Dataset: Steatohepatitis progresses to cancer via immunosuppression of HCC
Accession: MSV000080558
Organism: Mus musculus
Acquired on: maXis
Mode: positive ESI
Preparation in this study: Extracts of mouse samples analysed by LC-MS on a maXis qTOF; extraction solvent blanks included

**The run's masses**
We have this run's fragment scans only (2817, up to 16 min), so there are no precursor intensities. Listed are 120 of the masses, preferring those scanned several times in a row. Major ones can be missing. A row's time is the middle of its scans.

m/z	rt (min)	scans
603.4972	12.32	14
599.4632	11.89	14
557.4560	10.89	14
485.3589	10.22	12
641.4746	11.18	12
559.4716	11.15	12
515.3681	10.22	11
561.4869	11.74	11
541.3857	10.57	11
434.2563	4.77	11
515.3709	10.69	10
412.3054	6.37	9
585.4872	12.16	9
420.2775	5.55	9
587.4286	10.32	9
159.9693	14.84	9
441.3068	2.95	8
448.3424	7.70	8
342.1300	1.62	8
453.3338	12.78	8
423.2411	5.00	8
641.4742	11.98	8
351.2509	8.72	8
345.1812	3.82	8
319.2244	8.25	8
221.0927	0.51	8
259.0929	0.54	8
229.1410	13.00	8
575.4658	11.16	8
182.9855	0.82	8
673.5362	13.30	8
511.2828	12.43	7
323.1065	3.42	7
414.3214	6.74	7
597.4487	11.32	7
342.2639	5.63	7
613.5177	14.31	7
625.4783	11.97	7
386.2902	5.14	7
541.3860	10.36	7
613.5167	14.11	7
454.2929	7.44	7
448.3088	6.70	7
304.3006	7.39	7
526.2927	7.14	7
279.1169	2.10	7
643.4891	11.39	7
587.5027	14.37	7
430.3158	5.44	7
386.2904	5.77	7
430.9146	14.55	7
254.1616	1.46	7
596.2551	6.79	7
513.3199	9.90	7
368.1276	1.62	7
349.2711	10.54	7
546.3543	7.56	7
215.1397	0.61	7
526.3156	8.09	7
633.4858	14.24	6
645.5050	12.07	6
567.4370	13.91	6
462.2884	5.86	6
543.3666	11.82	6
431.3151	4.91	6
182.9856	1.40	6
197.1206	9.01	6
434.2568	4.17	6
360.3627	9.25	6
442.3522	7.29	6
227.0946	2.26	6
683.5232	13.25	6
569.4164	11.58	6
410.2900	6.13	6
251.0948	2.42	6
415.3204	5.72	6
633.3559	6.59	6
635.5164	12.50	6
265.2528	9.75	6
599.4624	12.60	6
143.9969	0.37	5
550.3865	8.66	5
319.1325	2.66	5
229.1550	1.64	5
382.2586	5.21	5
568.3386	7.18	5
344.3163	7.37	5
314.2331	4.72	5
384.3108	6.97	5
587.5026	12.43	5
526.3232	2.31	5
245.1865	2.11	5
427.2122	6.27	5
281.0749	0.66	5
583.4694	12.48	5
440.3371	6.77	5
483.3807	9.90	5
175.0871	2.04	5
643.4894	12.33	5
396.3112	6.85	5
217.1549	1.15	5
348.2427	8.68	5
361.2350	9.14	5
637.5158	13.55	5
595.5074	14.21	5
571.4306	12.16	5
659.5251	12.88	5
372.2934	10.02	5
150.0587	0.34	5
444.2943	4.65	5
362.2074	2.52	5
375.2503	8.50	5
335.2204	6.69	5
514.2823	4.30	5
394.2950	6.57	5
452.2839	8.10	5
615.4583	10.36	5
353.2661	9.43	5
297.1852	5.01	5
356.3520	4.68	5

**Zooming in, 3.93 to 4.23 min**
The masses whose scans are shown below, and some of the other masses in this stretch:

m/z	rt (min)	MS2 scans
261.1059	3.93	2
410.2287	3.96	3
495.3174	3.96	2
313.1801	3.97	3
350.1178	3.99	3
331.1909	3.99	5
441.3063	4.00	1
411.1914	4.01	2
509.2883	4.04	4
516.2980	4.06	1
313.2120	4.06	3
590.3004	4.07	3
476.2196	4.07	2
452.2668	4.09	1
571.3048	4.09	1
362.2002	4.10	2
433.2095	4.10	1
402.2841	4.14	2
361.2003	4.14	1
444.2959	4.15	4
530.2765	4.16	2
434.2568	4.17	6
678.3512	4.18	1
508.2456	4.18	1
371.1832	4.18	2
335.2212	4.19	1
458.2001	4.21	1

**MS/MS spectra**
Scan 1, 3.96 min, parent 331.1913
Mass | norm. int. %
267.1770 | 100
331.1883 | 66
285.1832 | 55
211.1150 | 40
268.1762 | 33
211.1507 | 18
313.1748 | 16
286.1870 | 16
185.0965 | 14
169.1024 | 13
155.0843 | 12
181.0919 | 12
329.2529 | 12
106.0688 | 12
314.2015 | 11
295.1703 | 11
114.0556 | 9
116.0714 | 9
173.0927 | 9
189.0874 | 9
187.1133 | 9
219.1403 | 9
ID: Ion formula C20H27O4+; adduct and structure open.

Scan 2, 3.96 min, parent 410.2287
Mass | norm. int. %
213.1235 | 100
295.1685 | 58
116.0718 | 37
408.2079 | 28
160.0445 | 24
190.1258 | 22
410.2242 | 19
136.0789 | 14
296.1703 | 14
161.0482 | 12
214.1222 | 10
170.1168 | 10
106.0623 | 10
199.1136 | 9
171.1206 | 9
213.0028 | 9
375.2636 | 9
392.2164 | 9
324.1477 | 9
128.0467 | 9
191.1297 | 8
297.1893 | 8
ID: Ion formula probably C20H32N3O6+. Confidence 0.59.
Ranked candidates for C20H31N3O6 [M+H]+:
0.19 CC(C)(C)OC(=O)N1CCCC1C(=O)N1CCCC1C(=O)N1CCCC1C(=O)O
0.05 O=CN(O)CC(CC1CCCC1)C(=O)N1CCCC1C(=O)NC(=O)OC1CCC1
0.76 none of these
Peaks:
410.2242 C20H32N3O6+ (precursor)
392.2164 C20H30N3O5+ loss of H2O
295.1685 C18H21N3O+•
214.1222 C14H16NO+
213.1235 C10H17N2O3+
170.1168 C9H16NO2+

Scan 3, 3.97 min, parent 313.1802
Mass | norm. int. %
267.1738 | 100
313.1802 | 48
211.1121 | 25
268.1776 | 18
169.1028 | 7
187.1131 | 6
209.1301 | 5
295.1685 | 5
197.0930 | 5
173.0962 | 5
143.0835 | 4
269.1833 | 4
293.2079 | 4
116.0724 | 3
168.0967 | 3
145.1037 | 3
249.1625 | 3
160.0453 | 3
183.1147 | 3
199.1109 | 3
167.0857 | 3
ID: Ion formula C20H25O3+; adduct and structure open. This scan alone may not settle the call. Confidence 0.94.
Peaks:
295.1685 C20H23O2+ loss of H2O
267.1738 C19H23O+ loss of CH2O2
211.1121 C15H15O+
173.0962 C12H13O+

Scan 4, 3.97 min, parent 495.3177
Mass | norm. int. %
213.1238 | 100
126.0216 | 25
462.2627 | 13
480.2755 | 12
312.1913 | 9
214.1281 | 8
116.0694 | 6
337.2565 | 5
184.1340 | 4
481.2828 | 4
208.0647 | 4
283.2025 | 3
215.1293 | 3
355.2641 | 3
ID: Ion formula probably C25H43N4O6+. Confidence 0.62.
Peaks:
312.1913 C15H26N3O4+
213.1238 C10H17N2O3+
184.1340 C10H18NO2+

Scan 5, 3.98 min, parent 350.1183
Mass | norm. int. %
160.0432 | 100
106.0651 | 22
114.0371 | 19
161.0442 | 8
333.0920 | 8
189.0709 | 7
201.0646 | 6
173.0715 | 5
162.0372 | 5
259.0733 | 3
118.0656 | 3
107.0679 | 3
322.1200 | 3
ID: Likely Ampicillin, CC1(C)SC2C(NC(=O)C(N)c3ccccc3)C(=O)N2C1C(=O)O or a close isomer (C16H19N3O4S, [M+H]+). Confidence 0.79. Class: Lactams.
Peaks:
333.0920 C16H17N2O4S+ loss of NH3
189.0709 C15H9+
173.0715 C10H9N2O+
162.0372 C9H8NS+
160.0432 C6H10NO2S+
114.0371 C5H8NS+
106.0651 C7H8N+

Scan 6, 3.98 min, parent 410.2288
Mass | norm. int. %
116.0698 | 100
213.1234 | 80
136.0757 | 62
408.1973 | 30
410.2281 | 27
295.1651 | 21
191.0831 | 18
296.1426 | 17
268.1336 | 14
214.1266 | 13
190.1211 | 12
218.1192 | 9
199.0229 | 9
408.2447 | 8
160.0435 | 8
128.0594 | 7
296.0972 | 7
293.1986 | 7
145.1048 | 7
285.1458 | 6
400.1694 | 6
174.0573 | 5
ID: Ion formula probably C20H32N3O6+. Confidence 0.60.
Ranked candidates for C20H31N3O6 [M+H]+:
0.14 CC(C)(C)OC(=O)N1CCCC1C(=O)N1CCCC1C(=O)N1CCCC1C(=O)O
0.86 none of these
Peaks:
410.2281 C20H32N3O6+ (precursor)
295.1651 C15H23N2O4+
285.1458 C13H21N2O5+
268.1336 C17H18NO2+
213.1234 C10H17N2O3+
199.0229 C8H7O6+
136.0757 C8H10NO+
116.0698 C5H10NO2+

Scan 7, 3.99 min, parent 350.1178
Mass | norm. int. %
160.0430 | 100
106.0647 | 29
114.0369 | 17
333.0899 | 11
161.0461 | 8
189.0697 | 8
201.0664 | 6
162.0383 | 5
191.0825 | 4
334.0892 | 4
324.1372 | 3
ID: Likely Ampicillin, CC1(C)SC2C(NC(=O)C(N)c3ccccc3)C(=O)N2C1C(=O)O or a close isomer (C16H19N3O4S, [M+H]+). Confidence 0.79.
Peaks:
333.0899 C16H17N2O4S+ loss of NH3
201.0664 C11H9N2O2+
160.0430 C6H10NO2S+
114.0369 C5H8NS+
106.0647 C7H8N+

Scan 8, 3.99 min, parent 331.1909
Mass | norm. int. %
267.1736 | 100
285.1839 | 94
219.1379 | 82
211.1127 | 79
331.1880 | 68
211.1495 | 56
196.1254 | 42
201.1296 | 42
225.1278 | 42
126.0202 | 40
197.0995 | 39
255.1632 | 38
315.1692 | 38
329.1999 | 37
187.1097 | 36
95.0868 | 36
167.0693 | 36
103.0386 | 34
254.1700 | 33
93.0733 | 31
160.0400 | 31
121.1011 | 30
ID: C20H27O4+; most likely C20H26O4 as [M+H]+. No structure assigned.

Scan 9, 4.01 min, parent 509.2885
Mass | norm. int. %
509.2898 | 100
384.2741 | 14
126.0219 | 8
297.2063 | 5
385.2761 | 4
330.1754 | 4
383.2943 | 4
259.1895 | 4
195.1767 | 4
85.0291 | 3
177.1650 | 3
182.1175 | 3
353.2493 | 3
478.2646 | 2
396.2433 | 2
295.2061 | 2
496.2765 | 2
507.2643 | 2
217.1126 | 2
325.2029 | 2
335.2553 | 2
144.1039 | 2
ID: C23H45N2O8S+; most likely C23H44N2O8S as [M+H]+. No structure assigned. Confidence 0.85.
Ranked candidates for C23H44N2O8S [M+H]+:
0.21 C[N+](C)(C)CC(CC(=O)[O-])OC(=O)CCCCCCCCCCCCC(=O)NCCS(=O)(=O)O (in silico)
0.79 none of these
Peaks:
509.2898 C23H45N2O8S+ (precursor)
396.2433 C18H38NO6S+
384.2741 C21H38NO5+
353.2493 C21H37O2S+
335.2553 C16H35N2O5+
297.2063 C17H29O4+
259.1895 C14H27O4+
182.1175 C10H16NO2+
126.0219 C2H8NO3S+
85.0291 C4H5O2+

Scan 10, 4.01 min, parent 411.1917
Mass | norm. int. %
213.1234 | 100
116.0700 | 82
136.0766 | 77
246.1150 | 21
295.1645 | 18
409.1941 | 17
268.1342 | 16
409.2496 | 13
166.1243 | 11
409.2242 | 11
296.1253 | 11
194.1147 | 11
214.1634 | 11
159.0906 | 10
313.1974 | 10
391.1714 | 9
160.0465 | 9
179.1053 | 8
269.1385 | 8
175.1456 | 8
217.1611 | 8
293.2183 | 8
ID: Ion formula probably C23H27N2O5+. Confidence 0.60.
Peaks:
295.1645 C15H23N2O4+
268.1342 C17H18NO2+
246.1150 C17H14N2+•
213.1234 C10H17N2O3+
136.0766 C8H10NO+
116.0700 C5H10NO2+

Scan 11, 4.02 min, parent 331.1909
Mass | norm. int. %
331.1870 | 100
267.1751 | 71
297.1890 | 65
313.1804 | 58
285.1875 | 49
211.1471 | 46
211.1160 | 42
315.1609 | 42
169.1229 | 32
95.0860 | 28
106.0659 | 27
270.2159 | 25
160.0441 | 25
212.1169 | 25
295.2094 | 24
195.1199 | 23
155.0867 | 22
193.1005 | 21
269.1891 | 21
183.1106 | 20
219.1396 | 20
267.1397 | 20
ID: Mass differences fit H2O to 313.1804, CH2O2 + H2O to 267.1751. Small ions: 169.1229 C10H17O2+, 106.0659 C7H8N+, 95.0860 C7H11+.

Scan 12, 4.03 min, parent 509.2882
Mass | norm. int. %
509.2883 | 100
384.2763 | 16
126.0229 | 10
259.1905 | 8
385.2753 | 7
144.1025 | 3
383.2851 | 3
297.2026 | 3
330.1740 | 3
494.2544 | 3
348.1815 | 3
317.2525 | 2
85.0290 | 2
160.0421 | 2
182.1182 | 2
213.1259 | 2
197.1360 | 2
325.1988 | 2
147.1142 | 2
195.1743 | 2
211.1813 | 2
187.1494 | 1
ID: C23H45N2O8S+; most likely C23H44N2O8S as [M+H]+. No structure assigned. Confidence 0.86.
Ranked candidates for C23H44N2O8S [M+H]+:
0.21 C[N+](C)(C)CC(CC(=O)[O-])OC(=O)CCCCCCCCCCCCC(=O)NCCS(=O)(=O)O (in silico)
0.79 none of these
Peaks:
509.2883 C23H45N2O8S+ (precursor)
385.2753 C22H41O3S+
384.2763 C21H38NO5+
330.1740 C16H28NO4S+
325.1988 C13H29N2O7+
317.2525 C18H37O2S+
297.2026 C12H29N2O6+
259.1905 C14H27O4+
211.1813 C12H23N2O+
197.1360 C12H21S+
195.1743 C13H23O+
182.1182 C10H16NO2+
160.0421 C6H10NO2S+
144.1025 C7H14NO2+
126.0229 C2H8NO3S+
85.0290 C4H5O2+

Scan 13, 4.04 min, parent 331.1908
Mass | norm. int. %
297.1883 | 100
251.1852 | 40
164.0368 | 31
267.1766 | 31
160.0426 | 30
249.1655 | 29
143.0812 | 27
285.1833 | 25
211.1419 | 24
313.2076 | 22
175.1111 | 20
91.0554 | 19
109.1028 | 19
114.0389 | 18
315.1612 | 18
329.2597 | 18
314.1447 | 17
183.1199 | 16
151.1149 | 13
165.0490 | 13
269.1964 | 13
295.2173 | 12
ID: Small ions: 143.0812 C6H11N2O2+.

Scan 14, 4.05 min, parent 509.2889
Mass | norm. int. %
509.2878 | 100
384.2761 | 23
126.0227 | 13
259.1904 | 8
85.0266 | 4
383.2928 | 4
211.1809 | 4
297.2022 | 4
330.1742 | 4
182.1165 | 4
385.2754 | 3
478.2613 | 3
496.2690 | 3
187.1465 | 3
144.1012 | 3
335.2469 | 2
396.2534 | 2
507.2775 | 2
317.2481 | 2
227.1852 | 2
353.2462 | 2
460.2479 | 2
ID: C23H45N2O8S+; most likely C23H44N2O8S as [M+H]+. No structure assigned. Confidence 0.85.
Ranked candidates for C23H44N2O8S [M+H]+:
0.21 C[N+](C)(C)CC(CC(=O)[O-])OC(=O)CCCCCCCCCCCCC(=O)NCCS(=O)(=O)O (in silico)
0.79 none of these
Peaks:
509.2878 C23H45N2O8S+ (precursor)
385.2754 C22H41O3S+
384.2761 C21H38NO5+
353.2462 C16H37N2O4S+
330.1742 C16H28NO4S+
317.2481 C21H33O2+
297.2022 C12H29N2O6+
259.1904 C14H27O4+
211.1809 C12H23N2O+
182.1165 C10H16NO2+
144.1012 C7H14NO2+
126.0227 C2H8NO3S+

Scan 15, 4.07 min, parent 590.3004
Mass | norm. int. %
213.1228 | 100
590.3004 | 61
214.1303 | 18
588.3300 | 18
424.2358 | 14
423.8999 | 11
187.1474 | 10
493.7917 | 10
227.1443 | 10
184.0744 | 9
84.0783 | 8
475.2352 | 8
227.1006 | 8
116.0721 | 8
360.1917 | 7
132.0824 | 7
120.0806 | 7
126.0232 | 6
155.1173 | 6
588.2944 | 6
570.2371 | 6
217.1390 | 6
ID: Ion formula probably C29H44N5O6S+. This scan alone may not settle the call. Confidence 0.68.
Peaks:
227.1443 C16H19O+
214.1303 C8H16N5O2+
213.1228 C10H17N2O3+
187.1474 C14H19+
155.1173 C8H15N2O+
120.0806 C8H10N+

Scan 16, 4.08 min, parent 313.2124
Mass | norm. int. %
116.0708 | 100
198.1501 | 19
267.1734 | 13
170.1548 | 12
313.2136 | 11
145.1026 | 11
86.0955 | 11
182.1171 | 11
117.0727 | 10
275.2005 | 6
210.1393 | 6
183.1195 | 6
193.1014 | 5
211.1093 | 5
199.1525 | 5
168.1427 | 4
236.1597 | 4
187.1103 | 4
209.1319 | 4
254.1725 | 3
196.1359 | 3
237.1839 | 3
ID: C16H29N2O4+; most likely C16H28N2O4 as [M+H]+. No structure assigned. This scan alone may not settle the call. Confidence 0.92.
Peaks:
313.2136 C16H29N2O4+ (precursor)
182.1171 C10H16NO2+
170.1548 C10H20NO+
116.0708 C5H10NO2+
86.0955 C5H12N+

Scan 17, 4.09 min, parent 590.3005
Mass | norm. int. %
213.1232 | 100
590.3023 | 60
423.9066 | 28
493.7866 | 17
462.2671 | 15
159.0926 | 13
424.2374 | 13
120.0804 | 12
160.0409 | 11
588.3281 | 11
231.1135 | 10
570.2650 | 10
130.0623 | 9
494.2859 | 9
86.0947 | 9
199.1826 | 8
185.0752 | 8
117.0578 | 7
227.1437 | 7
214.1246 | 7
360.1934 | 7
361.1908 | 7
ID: Ion formula probably C29H44N5O6S+. This scan alone may not settle the call. Confidence 0.59.
Peaks:
590.3023 C29H44N5O6S+ (precursor)
231.1135 C13H15N2O2+
227.1437 C16H19O+
213.1232 C10H17N2O3+
159.0926 C10H11N2+
120.0804 C8H10N+

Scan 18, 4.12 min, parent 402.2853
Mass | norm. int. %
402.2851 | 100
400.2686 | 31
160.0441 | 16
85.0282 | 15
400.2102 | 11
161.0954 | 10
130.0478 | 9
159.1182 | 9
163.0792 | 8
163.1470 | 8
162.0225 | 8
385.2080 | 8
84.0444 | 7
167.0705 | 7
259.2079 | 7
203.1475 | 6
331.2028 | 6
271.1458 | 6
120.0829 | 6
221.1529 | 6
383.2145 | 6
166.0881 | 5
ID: Small ions: 85.0282 C4H5O2+, 84.0444 C4H6NO+.

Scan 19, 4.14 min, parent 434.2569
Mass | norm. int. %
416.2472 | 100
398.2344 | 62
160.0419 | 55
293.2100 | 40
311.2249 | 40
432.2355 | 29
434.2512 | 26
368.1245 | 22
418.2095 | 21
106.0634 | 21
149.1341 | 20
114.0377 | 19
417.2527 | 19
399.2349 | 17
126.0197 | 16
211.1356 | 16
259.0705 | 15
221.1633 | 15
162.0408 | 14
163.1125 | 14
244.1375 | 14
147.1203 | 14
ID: Mass differences fit H2O to 416.2472, 2 H2O to 398.2344. Small ions: 163.1125 C11H15O+.

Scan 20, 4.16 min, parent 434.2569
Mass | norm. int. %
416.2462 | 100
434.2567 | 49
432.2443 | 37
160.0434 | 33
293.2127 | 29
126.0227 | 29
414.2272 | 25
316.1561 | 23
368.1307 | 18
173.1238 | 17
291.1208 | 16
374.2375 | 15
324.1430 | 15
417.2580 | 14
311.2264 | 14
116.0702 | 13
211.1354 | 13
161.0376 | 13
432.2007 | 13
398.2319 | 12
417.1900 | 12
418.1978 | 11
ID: Mass differences fit H2O to 416.2462, C2H4O2 to 374.2375. Small ions: 116.0702 C5H10NO2+.

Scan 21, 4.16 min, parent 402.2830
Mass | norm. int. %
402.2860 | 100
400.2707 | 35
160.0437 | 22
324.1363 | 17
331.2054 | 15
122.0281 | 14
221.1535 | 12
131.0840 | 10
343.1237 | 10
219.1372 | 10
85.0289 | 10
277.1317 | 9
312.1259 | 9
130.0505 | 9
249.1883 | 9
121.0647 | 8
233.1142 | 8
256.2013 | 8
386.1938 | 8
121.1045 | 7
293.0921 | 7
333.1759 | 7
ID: Small ions: 130.0505 C5H8NO3+, 85.0289 C4H5O2+.

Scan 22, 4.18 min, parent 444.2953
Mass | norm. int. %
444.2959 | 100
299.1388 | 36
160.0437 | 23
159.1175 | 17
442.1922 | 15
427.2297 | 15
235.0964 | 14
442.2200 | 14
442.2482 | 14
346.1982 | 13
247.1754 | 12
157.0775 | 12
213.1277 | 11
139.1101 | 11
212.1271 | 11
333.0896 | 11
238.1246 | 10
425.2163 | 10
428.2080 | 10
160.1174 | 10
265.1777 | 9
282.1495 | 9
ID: Small ions: 159.1175 C12H15+.

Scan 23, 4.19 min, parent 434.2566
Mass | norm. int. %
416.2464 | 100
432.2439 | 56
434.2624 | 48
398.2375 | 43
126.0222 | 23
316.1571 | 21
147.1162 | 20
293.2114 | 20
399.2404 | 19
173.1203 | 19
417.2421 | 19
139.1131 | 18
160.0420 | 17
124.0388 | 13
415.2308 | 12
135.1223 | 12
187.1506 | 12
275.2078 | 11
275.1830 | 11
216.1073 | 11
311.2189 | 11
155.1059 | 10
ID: Mass differences fit H2O to 416.2464. Formula candidates: C21H40NO6S+ 0.59. If right, neutral C21H39NO6S, [M+H]+. If C21H40NO6S+: assigned ions: 416.2464 C21H38NO5S+, 398.2375 C21H36NO4S+, 316.1571 C15H26NO4S+, 293.2114 C18H29O3+, 275.1830 C18H27S+, 187.1506 C11H23S+, 160.0420 C6H10NO2S+, 155.1059 C9H15O2+, 147.1162 C11H15+, 126.0222 C2H8NO3S+, 124.0388 C6H6NO2+.

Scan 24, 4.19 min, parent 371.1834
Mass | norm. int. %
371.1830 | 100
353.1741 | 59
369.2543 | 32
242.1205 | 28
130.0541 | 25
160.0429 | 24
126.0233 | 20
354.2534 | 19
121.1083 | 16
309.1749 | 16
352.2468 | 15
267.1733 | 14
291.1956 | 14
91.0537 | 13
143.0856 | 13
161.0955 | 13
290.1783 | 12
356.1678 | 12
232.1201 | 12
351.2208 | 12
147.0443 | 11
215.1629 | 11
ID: Ion formula probably C20H28NaO5+.

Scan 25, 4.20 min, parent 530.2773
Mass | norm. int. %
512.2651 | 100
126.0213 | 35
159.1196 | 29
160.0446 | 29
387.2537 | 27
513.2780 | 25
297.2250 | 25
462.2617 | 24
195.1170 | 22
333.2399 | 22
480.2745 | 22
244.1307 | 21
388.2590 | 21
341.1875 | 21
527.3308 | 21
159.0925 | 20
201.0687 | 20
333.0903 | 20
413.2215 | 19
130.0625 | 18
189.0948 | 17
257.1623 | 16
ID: Ion formula probably C26H44NO8S+. This scan alone may not settle the call. Confidence 0.69.
Peaks:
513.2780 C26H43NO7S+•
512.2651 C26H42NO7S+ loss of H2O
462.2617 C26H38O7+•
413.2215 C18H37O8S+
388.2590 C24H36O4+•
387.2537 C24H35O4+
297.2250 C18H33OS+
201.0687 C16H9+
195.1170 C15H15+
189.0948 C9H17O2S+
159.1196 C9H19S+
126.0213 C2H8NO3S+

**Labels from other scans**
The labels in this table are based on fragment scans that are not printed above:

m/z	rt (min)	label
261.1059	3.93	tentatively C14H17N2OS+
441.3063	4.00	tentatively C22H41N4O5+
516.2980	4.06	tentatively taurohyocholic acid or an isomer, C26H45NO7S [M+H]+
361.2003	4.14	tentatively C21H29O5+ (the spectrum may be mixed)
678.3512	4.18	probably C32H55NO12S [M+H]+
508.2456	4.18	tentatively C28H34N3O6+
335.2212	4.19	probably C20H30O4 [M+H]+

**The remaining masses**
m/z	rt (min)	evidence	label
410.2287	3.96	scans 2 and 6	tentatively C20H32N3O6+
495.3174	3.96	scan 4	tentatively C25H43N4O6+
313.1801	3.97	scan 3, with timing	probably [M+H-H2O]+ of the molecule that gives 331.1909 (C20H26O4)
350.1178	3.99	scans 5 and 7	likely Ampicillin or an isomer, C16H19N3O4S [M+H]+
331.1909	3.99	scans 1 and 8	probably C20H26O4 [M+H]+
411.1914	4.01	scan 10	tentatively C23H27N2O5+
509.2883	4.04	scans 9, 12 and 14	probably C23H44N2O8S [M+H]+
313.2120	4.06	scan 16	probably C16H28N2O4 [M+H]+
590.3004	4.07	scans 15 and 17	tentatively C29H44N5O6S+
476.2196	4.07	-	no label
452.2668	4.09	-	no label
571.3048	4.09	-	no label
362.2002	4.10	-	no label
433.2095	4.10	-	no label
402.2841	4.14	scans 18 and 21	no label
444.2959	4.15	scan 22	no label
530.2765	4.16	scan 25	tentatively C26H44NO8S+
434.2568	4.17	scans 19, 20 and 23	no label
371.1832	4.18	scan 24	tentatively C20H28NaO5+
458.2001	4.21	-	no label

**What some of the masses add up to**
- At 3.99 min, 2 masses probably come from one molecule, C20H26O4: 331.1909 [M+H]+ and 313.1801 [M+H-H2O]+.